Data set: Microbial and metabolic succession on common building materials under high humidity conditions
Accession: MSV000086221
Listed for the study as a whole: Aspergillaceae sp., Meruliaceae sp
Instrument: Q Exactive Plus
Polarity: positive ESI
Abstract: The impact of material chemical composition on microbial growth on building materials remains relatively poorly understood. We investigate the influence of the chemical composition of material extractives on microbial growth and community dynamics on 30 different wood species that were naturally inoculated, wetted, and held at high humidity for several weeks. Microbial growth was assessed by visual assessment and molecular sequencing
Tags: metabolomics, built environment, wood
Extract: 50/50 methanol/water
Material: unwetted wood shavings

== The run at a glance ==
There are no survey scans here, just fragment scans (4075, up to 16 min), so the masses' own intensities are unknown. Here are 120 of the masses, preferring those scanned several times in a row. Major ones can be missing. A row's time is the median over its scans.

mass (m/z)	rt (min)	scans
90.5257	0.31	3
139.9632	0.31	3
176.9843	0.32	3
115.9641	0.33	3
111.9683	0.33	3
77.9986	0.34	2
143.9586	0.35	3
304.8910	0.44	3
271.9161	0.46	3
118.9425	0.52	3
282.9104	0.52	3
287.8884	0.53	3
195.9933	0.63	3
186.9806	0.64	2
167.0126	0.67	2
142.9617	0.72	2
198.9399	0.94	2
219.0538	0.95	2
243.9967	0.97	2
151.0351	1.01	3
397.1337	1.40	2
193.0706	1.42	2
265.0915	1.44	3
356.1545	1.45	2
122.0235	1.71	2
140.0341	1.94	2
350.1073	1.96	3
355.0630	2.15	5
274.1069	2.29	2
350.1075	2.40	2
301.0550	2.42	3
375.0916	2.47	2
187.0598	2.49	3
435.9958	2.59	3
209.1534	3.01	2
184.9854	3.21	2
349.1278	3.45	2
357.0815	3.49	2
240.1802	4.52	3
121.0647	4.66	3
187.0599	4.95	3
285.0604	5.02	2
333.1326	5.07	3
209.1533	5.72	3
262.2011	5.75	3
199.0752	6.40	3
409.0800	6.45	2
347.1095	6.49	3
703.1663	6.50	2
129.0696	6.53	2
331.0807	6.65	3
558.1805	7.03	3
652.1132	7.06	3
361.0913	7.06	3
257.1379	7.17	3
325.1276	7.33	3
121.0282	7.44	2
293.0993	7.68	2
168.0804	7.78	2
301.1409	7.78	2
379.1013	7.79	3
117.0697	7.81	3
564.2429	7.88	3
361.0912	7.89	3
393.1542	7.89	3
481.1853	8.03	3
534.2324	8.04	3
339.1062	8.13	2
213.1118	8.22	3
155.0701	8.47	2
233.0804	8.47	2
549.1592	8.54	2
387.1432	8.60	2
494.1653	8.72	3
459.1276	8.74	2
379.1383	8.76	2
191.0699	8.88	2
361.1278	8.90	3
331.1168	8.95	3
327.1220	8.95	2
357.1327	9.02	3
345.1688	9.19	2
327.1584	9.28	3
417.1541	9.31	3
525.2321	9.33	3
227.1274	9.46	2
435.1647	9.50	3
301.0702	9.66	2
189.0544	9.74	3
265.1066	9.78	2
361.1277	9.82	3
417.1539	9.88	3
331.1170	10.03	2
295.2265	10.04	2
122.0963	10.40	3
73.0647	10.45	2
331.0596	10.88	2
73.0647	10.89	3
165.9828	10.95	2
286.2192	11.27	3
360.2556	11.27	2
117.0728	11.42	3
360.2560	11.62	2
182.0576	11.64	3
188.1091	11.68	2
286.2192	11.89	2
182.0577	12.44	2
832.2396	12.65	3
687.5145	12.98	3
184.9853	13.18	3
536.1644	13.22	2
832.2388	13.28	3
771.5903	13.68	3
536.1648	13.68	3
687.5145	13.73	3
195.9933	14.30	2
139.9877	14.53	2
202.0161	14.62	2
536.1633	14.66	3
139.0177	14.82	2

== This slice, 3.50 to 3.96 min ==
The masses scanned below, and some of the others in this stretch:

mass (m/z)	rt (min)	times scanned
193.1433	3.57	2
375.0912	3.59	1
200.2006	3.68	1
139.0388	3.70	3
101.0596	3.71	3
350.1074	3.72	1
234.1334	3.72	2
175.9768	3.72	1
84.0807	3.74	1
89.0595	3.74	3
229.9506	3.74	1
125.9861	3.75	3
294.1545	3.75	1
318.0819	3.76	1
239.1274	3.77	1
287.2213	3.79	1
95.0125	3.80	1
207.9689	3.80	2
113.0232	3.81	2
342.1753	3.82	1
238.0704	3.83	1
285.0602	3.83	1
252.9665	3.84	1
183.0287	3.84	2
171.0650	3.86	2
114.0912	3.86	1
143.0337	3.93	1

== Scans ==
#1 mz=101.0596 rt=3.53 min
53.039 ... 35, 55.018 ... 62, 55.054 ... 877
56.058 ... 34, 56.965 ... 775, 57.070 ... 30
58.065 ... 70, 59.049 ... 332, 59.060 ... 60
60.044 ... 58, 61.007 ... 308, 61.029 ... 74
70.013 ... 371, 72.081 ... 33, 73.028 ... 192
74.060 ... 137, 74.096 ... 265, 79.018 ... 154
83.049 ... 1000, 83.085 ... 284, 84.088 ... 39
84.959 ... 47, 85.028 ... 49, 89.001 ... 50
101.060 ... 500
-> Composition C5H9O2+; not identified further. Possibly formed in the source.
Annotated peaks: 55.018 C3H3O+; 55.054 C4H7+; 59.049 C3H7O+; 61.029 C2H5O2+; 73.028 C3H5O2+; 83.049 C5H7O+; 85.028 C4H5O2+; 101.060 precursor

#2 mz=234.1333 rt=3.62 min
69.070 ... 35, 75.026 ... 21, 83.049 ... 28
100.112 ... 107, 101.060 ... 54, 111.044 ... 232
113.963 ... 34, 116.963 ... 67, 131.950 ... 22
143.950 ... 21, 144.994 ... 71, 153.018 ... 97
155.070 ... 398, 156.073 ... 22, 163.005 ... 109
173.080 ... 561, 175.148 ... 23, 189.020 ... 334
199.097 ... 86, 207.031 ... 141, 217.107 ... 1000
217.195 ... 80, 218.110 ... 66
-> Composition C10H20NO5+; not identified further.
Annotated peaks: 101.060 C5H9O2+; 111.044 C6H7O2+; 155.070 C8H11O3+; 173.080 C8H13O4+; 199.097 C10H15O4+; 217.107 C10H17O5+

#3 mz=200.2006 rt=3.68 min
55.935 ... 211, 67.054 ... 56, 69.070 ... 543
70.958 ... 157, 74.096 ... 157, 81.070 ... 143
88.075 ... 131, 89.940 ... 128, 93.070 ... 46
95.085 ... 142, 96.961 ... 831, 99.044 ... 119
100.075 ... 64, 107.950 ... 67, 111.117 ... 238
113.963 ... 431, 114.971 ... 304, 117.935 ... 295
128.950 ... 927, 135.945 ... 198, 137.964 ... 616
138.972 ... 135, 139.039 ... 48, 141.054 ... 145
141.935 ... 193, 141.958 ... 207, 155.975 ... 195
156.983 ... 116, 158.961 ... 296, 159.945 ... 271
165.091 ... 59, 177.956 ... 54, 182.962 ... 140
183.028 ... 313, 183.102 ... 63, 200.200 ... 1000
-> Best ion formula, uncertain: C12H26NO+. This spectrum alone may not be enough to confirm it. Much of the strong signal is not assigned to this ion.

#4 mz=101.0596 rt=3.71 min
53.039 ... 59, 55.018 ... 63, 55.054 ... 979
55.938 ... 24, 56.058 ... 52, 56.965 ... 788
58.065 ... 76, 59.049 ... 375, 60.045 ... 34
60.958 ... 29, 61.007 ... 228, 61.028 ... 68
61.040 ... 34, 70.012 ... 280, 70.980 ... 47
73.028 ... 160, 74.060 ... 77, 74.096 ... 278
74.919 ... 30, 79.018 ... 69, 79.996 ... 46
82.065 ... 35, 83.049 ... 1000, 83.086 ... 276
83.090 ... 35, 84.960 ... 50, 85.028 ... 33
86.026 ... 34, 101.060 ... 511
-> Composition C5H9O2+; not identified further. Possibly formed in the source.
Annotated peaks: 53.039 C4H5+; 55.018 C3H3O+; 55.054 C4H7+; 59.049 C3H7O+; 61.028 C2H5O2+; 73.028 C3H5O2+; 83.049 C5H7O+; 101.060 precursor

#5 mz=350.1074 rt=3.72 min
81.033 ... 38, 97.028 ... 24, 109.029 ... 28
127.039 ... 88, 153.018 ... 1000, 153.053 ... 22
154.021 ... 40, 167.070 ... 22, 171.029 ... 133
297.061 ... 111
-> C13H20NO10+; most likely C13H16O10 as [M+NH4]+. No structure assigned. Likely class: Benzene and substituted derivatives.
Ranked candidates for C13H16O10 [M+NH4]+: 6-O-galloyl-glucose, O=C(OCC1OC(O)C(O)C(O)C1O)c1cc(O)c(O)c(O)c1, p=0.17; 6-O-Galloylglucose, O=CC(O)C(O)C(O)C(O)COC(=O)c1cc(O)c(O)c(O)c1, p=0.04; something else, p=0.79
Annotated peaks: 127.039 C6H7O3+; 153.018 C7H5O4+; 171.029 C7H7O5+; 297.061 C13H13O8+

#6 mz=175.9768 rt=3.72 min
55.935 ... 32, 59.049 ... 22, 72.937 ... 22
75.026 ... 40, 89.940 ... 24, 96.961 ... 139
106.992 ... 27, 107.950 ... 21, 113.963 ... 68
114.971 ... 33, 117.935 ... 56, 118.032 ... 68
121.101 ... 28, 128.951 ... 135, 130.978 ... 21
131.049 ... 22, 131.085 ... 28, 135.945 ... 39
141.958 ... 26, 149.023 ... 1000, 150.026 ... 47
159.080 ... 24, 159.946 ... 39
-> Likely inorganic or metal-containing ion.

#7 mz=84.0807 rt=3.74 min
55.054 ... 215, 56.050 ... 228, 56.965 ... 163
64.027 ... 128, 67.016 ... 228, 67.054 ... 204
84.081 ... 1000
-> Composition C5H10N+; not identified further.
Annotated peaks: 55.054 C4H7+; 56.050 C3H6N+; 67.054 C5H7+; 84.081 precursor

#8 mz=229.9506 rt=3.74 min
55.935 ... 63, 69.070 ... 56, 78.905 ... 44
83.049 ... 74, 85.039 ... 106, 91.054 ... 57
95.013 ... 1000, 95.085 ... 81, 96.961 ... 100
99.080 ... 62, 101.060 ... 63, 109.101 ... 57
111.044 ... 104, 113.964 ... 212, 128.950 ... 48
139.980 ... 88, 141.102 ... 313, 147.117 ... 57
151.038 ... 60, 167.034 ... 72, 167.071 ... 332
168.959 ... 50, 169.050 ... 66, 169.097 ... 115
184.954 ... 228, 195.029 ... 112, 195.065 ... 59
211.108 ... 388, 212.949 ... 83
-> Reads as iron adduct ion (FeC6H6O6+). A better scan would help confirm this.

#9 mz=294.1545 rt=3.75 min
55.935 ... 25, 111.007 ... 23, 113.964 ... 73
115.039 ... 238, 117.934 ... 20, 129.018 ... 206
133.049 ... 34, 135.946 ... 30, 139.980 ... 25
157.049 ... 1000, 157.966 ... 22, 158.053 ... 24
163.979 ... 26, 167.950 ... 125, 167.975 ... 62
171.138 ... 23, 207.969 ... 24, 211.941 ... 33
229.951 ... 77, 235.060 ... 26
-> Composition C12H24NO7+; not identified further. This ion alone may not settle the call.
Annotated peaks: 115.039 C5H7O3+; 129.018 C5H5O4+; 157.049 C7H9O4+

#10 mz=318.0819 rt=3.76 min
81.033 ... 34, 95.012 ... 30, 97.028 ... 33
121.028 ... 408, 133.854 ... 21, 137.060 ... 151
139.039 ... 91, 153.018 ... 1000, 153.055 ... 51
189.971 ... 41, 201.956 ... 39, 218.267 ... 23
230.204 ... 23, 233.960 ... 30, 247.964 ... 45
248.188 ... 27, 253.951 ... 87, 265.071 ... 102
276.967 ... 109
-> Best ion formula, uncertain: C12H16NO9+.
Annotated peaks: 121.028 C7H5O2+; 137.060 C8H9O2+; 139.039 C7H7O3+; 153.018 C7H5O4+; 153.055 C8H9O3+

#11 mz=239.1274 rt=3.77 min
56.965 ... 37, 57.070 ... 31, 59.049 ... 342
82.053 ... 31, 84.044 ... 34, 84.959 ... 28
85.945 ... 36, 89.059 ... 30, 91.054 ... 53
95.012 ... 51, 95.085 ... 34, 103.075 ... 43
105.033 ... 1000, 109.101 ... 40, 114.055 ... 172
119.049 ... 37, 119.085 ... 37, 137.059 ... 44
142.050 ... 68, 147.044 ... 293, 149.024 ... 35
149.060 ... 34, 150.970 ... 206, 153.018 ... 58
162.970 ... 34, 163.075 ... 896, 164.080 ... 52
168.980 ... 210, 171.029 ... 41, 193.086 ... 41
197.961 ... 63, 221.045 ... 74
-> C13H19O4+; most likely C13H18O4 as [M+H]+. No structure assigned.
Ranked candidates for C13H18O4 [M+H]+: 2-[2-(2-methoxyethoxy)ethoxy]-1-phenylethanone, COCCOCCOCC(=O)c1ccccc1, p=0.14; 1-(2-hydroxypropoxy)propan-2-yl benzoate, CC(O)COCC(C)OC(=O)c1ccccc1, p=0.09; something else, p=0.77
Annotated peaks: 59.049 C3H7O+; 91.054 C7H7+; 95.012 C5H3O2+; 103.075 C5H11O2+; 105.033 C7H5O+; 137.059 C8H9O2+; 153.018 C7H5O4+; 163.075 C10H11O2+; 193.086 C11H13O3+

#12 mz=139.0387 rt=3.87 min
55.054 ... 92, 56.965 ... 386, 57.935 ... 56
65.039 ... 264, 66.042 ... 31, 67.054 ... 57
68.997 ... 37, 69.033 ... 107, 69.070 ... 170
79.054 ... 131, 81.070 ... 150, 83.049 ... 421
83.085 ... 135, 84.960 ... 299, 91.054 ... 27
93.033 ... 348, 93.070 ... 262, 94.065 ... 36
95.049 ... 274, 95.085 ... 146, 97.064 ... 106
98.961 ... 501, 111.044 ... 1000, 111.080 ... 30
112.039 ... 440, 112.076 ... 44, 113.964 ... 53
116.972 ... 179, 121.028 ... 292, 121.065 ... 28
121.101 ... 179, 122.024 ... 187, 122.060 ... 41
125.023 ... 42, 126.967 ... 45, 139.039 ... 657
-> C7H7O3+; most likely C7H6O3 as [M+H]+. No structure assigned.

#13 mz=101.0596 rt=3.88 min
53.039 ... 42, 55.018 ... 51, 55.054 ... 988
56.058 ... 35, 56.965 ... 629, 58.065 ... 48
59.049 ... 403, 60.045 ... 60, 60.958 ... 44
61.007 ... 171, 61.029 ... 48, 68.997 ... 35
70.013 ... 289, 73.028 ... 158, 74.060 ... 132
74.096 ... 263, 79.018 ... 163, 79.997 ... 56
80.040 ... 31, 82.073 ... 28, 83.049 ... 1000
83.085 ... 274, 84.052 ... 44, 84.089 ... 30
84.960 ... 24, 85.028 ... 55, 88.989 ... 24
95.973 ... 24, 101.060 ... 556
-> C5H9O2+; most likely C5H8O2 as [M+H]+. No structure assigned.
Ranked candidates for C5H8O2 [M+H]+: Acetylacetone, CC(=O)CC(C)=O, p=0.35; 4-Oxopentanal, CC(=O)CCC=O, p=0.10; Glutaraldehyde, O=CCCCC=O, p=0.09; something else, p=0.46
Annotated peaks: 53.039 C4H5+; 55.018 C3H3O+; 55.054 C4H7+; 59.049 C3H7O+; 61.029 C2H5O2+; 73.028 C3H5O2+; 83.049 C5H7O+; 85.028 C4H5O2+; 101.060 precursor

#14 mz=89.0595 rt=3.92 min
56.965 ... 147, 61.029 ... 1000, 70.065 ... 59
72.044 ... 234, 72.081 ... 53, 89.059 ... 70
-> Composition C4H9O2+; not identified further. Possibly formed in the source.
Annotated peaks: 61.029 C2H5O2+; 89.059 precursor

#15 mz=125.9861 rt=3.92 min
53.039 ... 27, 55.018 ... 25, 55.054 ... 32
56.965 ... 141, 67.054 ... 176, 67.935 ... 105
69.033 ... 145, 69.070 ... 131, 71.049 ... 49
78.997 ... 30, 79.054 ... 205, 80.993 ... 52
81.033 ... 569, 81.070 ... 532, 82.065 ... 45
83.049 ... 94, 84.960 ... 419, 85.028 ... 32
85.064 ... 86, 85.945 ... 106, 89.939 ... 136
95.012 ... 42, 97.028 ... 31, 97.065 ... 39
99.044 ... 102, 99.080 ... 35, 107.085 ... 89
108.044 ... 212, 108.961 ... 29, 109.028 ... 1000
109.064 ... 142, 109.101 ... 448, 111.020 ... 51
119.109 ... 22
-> No confident match or formula.

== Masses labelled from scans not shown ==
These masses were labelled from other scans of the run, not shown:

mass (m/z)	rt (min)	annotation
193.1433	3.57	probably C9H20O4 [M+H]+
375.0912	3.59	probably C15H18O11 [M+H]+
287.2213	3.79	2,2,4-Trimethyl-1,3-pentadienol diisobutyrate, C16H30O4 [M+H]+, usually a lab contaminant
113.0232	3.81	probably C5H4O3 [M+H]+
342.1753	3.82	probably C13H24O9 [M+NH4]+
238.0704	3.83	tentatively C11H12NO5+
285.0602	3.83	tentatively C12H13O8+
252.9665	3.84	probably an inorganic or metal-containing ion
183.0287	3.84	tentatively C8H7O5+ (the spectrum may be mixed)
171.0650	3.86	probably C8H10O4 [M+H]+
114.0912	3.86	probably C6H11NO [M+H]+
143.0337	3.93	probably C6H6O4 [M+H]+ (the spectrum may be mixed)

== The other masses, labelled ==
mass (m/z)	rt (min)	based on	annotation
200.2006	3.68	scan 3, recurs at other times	tentatively C12H26NO+ (the spectrum may be mixed) (perhaps background, or a peak's tail)
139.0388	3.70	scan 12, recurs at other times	probably C7H6O3 [M+H]+ (perhaps background, or a peak's tail)
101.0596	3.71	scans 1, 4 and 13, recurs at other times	probably C5H8O2 [M+H]+ (perhaps background, or a peak's tail)
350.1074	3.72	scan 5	probably C13H16O10 [M+NH4]+
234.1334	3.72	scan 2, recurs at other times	C10H20NO5+ (perhaps background, or a peak's tail)
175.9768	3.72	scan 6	probably an inorganic or metal-containing ion
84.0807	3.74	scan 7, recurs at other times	C5H10N+ (perhaps background, or a peak's tail)
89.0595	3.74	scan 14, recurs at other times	C4H9O2+ (perhaps background, or a peak's tail)
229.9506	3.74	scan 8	probably an iron adduct ion
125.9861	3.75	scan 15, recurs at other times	unknown (perhaps background, or a peak's tail)
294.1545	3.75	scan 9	probably C12H24NO7+
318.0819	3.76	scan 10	tentatively C12H16NO9+
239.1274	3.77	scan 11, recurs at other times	probably C13H18O4 [M+H]+ (perhaps background, or a peak's tail)
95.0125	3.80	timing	probably [M+H-H2O]+ of the molecule that gives 113.0232 (C5H4O3)
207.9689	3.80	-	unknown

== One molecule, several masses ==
- At 3.81 min, 2 masses probably come from one molecule, C5H4O3: 113.0232 [M+H]+ and 95.0125 [M+H-H2O]+.